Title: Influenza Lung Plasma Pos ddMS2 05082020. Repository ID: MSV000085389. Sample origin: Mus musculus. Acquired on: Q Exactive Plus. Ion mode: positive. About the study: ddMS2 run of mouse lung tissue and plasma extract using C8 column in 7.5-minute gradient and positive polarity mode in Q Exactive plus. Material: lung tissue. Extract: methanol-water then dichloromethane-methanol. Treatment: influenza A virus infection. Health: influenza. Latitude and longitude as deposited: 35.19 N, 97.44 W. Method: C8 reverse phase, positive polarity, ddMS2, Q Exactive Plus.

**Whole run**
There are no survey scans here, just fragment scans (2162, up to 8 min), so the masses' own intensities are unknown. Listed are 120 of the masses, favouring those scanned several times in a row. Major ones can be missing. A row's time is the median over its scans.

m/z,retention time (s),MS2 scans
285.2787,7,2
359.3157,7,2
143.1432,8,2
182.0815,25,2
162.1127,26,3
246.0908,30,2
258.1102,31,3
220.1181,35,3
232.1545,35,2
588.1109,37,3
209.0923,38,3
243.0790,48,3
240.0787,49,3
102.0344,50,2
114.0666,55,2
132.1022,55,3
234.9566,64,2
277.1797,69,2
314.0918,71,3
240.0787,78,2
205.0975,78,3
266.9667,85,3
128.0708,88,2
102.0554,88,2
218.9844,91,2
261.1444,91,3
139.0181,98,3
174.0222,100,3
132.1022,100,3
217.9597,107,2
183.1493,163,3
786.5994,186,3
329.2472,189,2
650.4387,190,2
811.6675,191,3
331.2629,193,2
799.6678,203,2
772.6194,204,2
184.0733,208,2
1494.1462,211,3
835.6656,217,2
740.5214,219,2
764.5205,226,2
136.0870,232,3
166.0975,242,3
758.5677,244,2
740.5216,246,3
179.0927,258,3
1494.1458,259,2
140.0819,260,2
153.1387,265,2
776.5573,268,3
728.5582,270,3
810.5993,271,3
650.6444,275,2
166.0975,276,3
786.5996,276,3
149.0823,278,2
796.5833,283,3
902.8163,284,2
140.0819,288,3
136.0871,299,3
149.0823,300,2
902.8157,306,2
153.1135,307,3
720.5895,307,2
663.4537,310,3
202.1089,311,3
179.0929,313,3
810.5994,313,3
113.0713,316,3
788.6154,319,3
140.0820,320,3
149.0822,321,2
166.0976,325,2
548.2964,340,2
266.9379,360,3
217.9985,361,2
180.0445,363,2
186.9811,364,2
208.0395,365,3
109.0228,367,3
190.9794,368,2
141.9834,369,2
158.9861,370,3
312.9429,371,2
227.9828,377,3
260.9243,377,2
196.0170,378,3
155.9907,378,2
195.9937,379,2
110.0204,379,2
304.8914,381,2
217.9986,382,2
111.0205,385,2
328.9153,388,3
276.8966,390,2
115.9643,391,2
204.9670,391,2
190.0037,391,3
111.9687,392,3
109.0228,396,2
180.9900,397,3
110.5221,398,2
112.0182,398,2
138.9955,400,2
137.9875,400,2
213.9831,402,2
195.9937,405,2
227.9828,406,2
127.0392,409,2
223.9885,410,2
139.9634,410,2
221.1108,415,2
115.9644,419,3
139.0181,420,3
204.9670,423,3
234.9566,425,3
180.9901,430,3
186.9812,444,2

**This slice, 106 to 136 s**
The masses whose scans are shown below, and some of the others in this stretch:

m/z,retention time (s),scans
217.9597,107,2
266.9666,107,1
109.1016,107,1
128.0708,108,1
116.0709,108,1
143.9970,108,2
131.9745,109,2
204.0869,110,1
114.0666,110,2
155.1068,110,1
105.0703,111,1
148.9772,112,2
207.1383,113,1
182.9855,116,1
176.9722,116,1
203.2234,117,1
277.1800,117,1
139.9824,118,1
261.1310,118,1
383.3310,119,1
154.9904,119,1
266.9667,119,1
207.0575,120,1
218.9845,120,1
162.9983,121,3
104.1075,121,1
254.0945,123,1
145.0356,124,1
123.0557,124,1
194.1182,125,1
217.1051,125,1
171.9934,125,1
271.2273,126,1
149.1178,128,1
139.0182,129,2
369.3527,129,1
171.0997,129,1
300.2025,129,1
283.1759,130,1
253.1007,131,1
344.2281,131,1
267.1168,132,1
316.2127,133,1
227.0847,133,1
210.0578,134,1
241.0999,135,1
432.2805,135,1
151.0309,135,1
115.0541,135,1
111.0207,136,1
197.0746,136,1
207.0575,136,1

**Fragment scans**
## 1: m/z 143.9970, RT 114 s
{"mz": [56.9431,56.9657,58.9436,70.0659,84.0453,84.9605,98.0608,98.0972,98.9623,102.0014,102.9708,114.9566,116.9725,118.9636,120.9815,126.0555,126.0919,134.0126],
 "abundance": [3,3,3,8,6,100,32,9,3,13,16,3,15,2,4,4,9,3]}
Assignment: Likely calcium adduct ion: CaC4H5N2Na+. A better scan would help confirm this. (p = 0.78)

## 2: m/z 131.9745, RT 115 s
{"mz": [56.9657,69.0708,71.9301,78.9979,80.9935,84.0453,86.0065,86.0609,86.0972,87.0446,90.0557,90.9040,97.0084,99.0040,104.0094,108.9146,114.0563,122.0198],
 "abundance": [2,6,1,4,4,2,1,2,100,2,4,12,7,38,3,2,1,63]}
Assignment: Unassigned.

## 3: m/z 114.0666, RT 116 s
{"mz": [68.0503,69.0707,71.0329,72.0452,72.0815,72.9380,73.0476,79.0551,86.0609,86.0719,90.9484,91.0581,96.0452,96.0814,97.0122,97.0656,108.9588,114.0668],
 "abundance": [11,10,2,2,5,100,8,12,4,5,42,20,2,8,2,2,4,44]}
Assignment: Ion formula probably C4H8N3O+. A better scan would help confirm this.

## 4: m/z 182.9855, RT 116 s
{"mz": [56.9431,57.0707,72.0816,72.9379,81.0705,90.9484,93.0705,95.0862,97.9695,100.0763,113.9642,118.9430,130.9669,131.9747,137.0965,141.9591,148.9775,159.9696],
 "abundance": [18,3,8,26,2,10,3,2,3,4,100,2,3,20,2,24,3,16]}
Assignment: Reads as inorganic or metal-containing ion. (p = 0.80)

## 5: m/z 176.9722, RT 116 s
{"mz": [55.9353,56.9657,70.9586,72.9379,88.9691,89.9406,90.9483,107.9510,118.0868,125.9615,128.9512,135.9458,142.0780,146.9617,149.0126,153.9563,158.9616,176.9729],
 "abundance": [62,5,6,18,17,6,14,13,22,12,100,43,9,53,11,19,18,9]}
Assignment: Reads as inorganic or metal-containing ion. (p = 0.80)

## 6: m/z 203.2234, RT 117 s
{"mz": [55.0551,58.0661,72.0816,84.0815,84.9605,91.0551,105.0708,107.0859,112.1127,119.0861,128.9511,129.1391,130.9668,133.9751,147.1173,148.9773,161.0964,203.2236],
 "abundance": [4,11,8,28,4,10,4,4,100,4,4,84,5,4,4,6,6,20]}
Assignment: [M+H]+ of C10H26N4, probably Spermine, NCCCNCCCCNCCCN. (p = 0.88). Likely class: Organonitrogen compounds.
Chance of each structure for C10H26N4 [M+H]+:
- Spermine, NCCCNCCCCNCCCN, p=88%
- other, p=12%
Annotated peaks:
- 203.2236 C10H27N4+ precursor
- 129.1391 C7H17N2+ loss of C3H10N2
- 107.0859 C8H11+
- 91.0551 C7H7+
- 84.0815 C5H10N+
- 72.0816 C4H10N+
- 58.0661 C3H8N+
- 55.0551 C4H7+

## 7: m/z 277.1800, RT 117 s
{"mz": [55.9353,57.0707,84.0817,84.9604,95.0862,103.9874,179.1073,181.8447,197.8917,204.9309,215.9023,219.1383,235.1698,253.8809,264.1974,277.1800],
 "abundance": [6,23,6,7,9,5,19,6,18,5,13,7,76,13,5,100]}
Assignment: Ion formula probably C17H25O3+. (p = 0.64).
Chance of each structure for C17H24O3 [M+H]+:
- (2,6-ditert-butyl-4-formylphenyl) acetate, CC(=O)Oc1c(C(C)(C)C)cc(C=O)cc1C(C)(C)C, p=46%
- other, p=54%
Annotated peaks:
- 277.1800 C17H25O3+ precursor
- 235.1698 C15H23O2+ loss of C2H2O
- 179.1073 C11H15O2+ loss of C6H10O
- 95.0862 C7H11+
- 57.0707 C4H9+

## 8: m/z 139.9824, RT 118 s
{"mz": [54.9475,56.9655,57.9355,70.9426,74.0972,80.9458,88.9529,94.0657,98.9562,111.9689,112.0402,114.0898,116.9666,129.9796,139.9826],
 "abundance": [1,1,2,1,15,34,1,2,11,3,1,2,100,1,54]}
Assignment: Reads as inorganic or metal-containing ion. (p = 0.80)

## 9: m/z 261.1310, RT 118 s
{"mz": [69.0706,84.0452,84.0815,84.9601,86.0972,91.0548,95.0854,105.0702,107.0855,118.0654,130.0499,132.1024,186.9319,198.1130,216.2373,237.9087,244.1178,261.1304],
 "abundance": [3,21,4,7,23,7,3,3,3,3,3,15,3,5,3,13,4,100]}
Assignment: Reads as inorganic or metal-containing ion. A better scan would help confirm this. (p = 0.78)

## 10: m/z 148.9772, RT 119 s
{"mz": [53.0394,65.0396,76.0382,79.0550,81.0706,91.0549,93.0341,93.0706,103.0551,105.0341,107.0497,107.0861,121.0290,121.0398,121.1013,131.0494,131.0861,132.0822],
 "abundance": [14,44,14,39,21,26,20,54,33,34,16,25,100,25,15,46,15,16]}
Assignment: No confident match or formula.

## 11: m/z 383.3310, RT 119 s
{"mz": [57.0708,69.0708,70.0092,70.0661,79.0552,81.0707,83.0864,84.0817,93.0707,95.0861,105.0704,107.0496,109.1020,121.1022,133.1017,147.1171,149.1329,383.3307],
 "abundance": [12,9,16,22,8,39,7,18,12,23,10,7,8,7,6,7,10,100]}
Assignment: Small ions: 149.1329 C11H17+, 147.1171 C11H15+, 133.1017 C10H13+, 121.1022 C9H13+, 109.1020 C8H13+, 107.0496 C7H7O+, 105.0704 C8H9+, 95.0861 C7H11+, 93.0707 C7H9+, 84.0817 C5H10N+, 83.0864 C6H11+, 81.0707 C6H9+, 79.0552 C6H7+, 70.0661 C4H8N+, 69.0708 C5H9+, 57.0708 C4H9+.

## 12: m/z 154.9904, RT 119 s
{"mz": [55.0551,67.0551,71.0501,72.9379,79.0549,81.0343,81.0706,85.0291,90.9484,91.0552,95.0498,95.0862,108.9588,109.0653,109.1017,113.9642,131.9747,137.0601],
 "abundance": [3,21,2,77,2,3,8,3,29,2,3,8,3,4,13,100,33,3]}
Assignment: Reads as inorganic or metal-containing ion. (p = 0.80)

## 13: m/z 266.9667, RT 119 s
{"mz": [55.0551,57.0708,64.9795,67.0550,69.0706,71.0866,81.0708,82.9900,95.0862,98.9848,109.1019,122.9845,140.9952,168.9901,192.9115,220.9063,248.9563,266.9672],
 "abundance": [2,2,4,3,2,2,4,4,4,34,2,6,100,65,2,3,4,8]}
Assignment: Tentatively 2,3-Bisphosphoglyceric acid, O=C(O)C(COP(=O)(O)O)OP(=O)(O)O (C3H8O10P2, [M+H]+). (p = 0.66). Likely class: Organic phosphonic acids and derivatives.
Chance of each structure for C3H8O10P2 [M+H]+:
- 2,3-Bisphosphoglyceric acid, O=C(O)C(COP(=O)(O)O)OP(=O)(O)O, p=66%
- 1,3-Bisphosphoglyceric acid, O=C(OP(=O)(O)O)C(O)COP(=O)(O)O, p=9%
- (1,2-dihydroxy-3-oxo-3-phosphonooxypropyl)phosphonic acid, O=C(OP(=O)(O)O)C(O)C(O)P(=O)(O)O, p=3%
- other, p=22%
Annotated peaks:
- 266.9672 C3H9O10P2+ precursor
- 168.9901 C3H6O6P+ loss of H3PO4
- 140.9952 C2H6O5P+
- 122.9845 C2H4O4P+
- 98.9848 H4O4P+

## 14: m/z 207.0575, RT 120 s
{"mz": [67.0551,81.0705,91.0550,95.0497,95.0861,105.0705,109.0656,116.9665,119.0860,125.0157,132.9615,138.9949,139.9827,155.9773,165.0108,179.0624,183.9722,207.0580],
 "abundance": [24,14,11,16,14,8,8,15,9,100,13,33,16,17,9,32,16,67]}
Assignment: Ion formula probably C12H12ClO+. This ion alone may not settle the call. (p = 0.84).
Annotated peaks:
- 207.0580 C12H12ClO+ precursor
- 179.0624 C11H12Cl+ loss of CO
- 165.0108 C9H6ClO+ loss of C3H6
- 138.9949 C7H4ClO+ loss of C5H8
- 125.0157 C7H6Cl+ loss of C5H6O
- 119.0860 C9H11+ loss of C3HClO
- 109.0656 C7H9O+ loss of C5H3Cl
- 105.0705 C8H9+
- 95.0497 C6H7O+
- 91.0550 C7H7+
- 81.0705 C6H9+
- 67.0551 C5H7+

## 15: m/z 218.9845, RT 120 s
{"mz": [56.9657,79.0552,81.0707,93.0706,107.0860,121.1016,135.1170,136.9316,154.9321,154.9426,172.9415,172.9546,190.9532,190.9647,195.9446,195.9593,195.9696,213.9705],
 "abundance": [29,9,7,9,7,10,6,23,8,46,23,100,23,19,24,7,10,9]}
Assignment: Reads as inorganic or metal-containing ion. A better scan would help confirm this. (p = 0.78)

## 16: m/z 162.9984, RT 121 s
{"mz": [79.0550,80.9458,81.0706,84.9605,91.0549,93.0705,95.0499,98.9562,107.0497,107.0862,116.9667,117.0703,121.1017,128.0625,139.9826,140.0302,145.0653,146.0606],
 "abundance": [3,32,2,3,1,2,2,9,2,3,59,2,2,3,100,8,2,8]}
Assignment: Reads as inorganic or metal-containing ion. A better scan would help confirm this. (p = 0.78)

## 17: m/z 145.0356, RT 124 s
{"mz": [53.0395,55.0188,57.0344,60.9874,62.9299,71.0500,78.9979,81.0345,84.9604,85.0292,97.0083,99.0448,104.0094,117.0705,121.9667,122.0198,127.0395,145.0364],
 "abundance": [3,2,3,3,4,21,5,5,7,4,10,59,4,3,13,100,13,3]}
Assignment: Not annotated.

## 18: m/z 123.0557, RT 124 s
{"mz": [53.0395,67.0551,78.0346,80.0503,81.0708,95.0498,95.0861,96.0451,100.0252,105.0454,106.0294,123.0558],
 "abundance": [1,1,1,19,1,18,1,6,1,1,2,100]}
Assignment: [M+H]+ of C6H6N2O; a weak lead is Nicotinamide, NC(=O)c1cccnc1 or something close to it. (p = 0.68). Likely class: Pyridines and derivatives.
Chance of each structure for C6H6N2O [M+H]+:
- Nicotinamide, NC(=O)c1cccnc1, p=48%
- other, p=52%
Annotated peaks:
- 123.0558 C6H7N2O+ precursor
- 106.0294 C6H4NO+ loss of NH3
- 96.0451 C5H6NO+ loss of HCN
- 80.0503 C5H6N+ loss of HNCO
- 67.0551 C5H7+ loss of CN2O
- 53.0395 C4H5+ loss of C2H2N2O

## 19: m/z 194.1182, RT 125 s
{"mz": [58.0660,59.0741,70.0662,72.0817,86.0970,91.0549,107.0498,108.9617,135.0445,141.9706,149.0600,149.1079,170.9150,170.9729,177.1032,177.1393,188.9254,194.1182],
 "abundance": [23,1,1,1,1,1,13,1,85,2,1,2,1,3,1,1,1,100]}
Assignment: Ion C11H16NO2+, likely [M]+ of C11H16NO2; structure open. (p = 0.87).
Chance of each structure for C11H16NO2 [M]+:
- (4-carboxyphenyl)methyl-trimethylazanium, C[N+](C)(C)Cc1ccc(C(=O)O)cc1, p=57%
- (3-carboxyphenyl)methyl-trimethylazanium, C[N+](C)(C)Cc1cccc(C(=O)O)c1, p=6%
- other, p=37%
Annotated peaks:
- 194.1182 C11H16NO2+ precursor
- 135.0445 C8H7O2+ loss of C3H9N
- 107.0498 C7H7O+ loss of C4H9NO
- 58.0660 C3H8N+

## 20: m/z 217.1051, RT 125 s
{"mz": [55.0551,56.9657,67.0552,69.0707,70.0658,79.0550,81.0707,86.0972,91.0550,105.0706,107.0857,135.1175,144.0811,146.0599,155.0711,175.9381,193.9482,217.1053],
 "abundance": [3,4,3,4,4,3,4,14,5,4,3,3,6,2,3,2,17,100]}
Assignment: Small ions: 107.0857 C8H11+, 105.0706 C8H9+, 91.0550 C7H7+, 86.0972 C5H12N+, 81.0707 C6H9+, 79.0550 C6H7+, 70.0658 C4H8N+, 67.0552 C5H7+, 55.0551 C4H7+.

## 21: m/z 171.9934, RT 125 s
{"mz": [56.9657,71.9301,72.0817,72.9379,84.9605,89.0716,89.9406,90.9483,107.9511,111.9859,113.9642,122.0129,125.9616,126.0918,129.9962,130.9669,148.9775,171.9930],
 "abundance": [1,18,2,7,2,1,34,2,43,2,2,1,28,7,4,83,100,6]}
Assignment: Reads as inorganic or metal-containing ion. (p = 0.80)

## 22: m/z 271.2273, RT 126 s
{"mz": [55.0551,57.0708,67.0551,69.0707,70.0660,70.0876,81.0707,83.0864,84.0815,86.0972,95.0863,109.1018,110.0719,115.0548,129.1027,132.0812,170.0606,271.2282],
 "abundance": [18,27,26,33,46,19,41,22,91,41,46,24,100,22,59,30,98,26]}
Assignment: Small ions: 109.1018 C8H13+, 95.0863 C7H11+, 83.0864 C6H11+, 81.0707 C6H9+, 70.0660 C4H8N+, 69.0707 C5H9+, 67.0551 C5H7+, 57.0708 C4H9+, 55.0551 C4H7+.

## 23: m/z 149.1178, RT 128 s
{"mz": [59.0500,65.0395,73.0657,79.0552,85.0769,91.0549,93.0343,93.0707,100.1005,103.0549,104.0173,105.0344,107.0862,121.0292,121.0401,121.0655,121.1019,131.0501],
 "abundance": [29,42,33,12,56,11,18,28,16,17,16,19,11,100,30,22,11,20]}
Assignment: Composition C7H17O3+; not identified further. A better scan would help confirm this.

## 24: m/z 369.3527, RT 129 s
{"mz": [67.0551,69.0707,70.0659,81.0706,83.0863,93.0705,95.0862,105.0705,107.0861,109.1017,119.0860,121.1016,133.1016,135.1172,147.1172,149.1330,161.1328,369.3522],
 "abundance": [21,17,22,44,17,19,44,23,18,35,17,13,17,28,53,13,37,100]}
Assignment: Small ions: 161.1328 C12H17+, 149.1330 C11H17+, 147.1172 C11H15+, 135.1172 C10H15+, 133.1016 C10H13+, 121.1016 C9H13+, 119.0860 C9H11+, 109.1017 C8H13+, 107.0861 C8H11+, 105.0705 C8H9+, 95.0862 C7H11+, 93.0705 C7H9+, 83.0863 C6H11+, 81.0706 C6H9+, 70.0659 C4H8N+, 69.0707 C5H9+, 67.0551 C5H7+.

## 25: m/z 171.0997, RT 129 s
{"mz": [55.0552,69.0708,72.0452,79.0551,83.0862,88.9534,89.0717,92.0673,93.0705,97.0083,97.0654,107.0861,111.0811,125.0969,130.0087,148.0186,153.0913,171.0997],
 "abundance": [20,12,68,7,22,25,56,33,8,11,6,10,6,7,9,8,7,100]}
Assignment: Ion formula probably C7H16NaO3+. This ion alone may not settle the call.

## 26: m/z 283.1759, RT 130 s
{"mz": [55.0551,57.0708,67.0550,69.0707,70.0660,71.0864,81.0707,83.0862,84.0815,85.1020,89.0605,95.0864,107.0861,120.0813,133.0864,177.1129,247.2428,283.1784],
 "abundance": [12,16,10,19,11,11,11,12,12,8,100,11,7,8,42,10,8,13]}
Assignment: Tentative formulas, best first: C13H23N4O3+ 0.23. Small ions: 120.0813 C8H10N+, 89.0605 C4H9O2+, 85.1020 C6H13+, 84.0815 C5H10N+, 83.0862 C6H11+, 81.0707 C6H9+, 71.0864 C5H11+, 70.0660 C4H8N+, 69.0707 C5H9+, 67.0550 C5H7+, 57.0708 C4H9+, 55.0551 C4H7+.

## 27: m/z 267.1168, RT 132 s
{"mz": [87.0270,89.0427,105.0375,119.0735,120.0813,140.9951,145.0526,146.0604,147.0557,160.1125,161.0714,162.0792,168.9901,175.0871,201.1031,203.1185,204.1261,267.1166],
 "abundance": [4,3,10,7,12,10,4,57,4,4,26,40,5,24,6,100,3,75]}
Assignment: Ion formula probably C13H19N2O2S+. A better scan would help confirm this. (p = 0.55).
Annotated peaks:
- 267.1166 C13H19N2O2S+ precursor
- 203.1185 C12H15N2O+ loss of CH4OS
- 201.1031 C12H13N2O+
- 175.0871 C10H11N2O+ loss of C3H8OS
- 162.0792 C9H10N2O+•
- 161.0714 C9H9N2O+
- 147.0557 C8H7N2O+
- 146.0604 C9H8NO+
- 120.0813 C8H10N+
- 105.0375 C4H9OS+
- 87.0270 C4H7S+

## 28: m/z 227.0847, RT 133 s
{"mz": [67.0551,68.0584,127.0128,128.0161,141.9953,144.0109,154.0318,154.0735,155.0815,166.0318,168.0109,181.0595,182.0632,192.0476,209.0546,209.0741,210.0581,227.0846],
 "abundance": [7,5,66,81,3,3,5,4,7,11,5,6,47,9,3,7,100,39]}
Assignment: Likely iron adduct ion: FeC9H19N2O+. (p = 0.84)

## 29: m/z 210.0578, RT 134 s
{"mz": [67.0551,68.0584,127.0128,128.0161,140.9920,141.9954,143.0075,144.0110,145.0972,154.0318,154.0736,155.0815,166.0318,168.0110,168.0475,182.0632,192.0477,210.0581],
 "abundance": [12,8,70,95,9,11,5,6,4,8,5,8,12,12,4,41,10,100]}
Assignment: Likely iron adduct ion: FeC9H16NO+. (p = 0.92)

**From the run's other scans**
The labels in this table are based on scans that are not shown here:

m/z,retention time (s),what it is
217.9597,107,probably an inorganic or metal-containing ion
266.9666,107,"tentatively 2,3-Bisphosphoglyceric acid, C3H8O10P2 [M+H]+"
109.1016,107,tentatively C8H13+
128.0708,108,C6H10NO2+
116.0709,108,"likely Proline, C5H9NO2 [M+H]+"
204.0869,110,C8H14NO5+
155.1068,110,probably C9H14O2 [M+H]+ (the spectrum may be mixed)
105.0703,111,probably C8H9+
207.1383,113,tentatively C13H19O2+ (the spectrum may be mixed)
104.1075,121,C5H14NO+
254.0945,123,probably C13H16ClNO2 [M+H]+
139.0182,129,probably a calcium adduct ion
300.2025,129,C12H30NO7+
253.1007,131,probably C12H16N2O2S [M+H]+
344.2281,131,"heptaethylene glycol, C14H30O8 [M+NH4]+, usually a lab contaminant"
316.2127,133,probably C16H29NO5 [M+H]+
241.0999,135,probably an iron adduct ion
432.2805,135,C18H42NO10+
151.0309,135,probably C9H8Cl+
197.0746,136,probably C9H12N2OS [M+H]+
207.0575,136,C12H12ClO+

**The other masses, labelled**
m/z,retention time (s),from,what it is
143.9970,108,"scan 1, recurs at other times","probably a calcium adduct ion (perhaps background, or a peak's tail)"
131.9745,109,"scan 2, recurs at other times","unassigned (perhaps background, or a peak's tail)"
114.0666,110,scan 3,tentatively C4H8N3O+
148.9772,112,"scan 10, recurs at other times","unassigned (perhaps background, or a peak's tail)"
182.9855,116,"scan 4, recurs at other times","probably an inorganic or metal-containing ion (perhaps background, or a peak's tail)"
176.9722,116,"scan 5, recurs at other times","probably an inorganic or metal-containing ion (perhaps background, or a peak's tail)"
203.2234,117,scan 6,"likely Spermine, C10H26N4 [M+H]+"
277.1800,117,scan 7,tentatively C17H25O3+
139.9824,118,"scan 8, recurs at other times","probably an inorganic or metal-containing ion (perhaps background, or a peak's tail)"
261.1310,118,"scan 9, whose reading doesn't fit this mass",unassigned
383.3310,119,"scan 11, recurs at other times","unassigned (perhaps background, or a peak's tail)"
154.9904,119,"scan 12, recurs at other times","probably an inorganic or metal-containing ion (perhaps background, or a peak's tail)"
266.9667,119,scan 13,"tentatively 2,3-Bisphosphoglyceric acid, C3H8O10P2 [M+H]+"
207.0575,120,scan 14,tentatively C12H12ClO+
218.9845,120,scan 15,probably an inorganic or metal-containing ion
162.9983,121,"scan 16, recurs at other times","probably an inorganic or metal-containing ion (perhaps background, or a peak's tail)"
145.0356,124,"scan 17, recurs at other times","unassigned (perhaps background, or a peak's tail)"
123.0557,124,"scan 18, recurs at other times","tentatively Nicotinamide or an isomer, C6H6N2O [M+H]+ (perhaps background, or a peak's tail)"
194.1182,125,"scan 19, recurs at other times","probably C11H16NO2 [M]+ (perhaps background, or a peak's tail)"
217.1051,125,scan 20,unassigned
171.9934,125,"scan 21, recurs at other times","probably an inorganic or metal-containing ion (perhaps background, or a peak's tail)"
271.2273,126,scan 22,unassigned
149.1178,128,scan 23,probably C7H17O3+
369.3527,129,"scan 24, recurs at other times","unassigned (perhaps background, or a peak's tail)"
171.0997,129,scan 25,tentatively C7H16NaO3+
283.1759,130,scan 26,unassigned
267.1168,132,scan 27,tentatively C13H19N2O2S+
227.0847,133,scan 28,probably an iron adduct ion
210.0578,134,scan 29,probably an iron adduct ion
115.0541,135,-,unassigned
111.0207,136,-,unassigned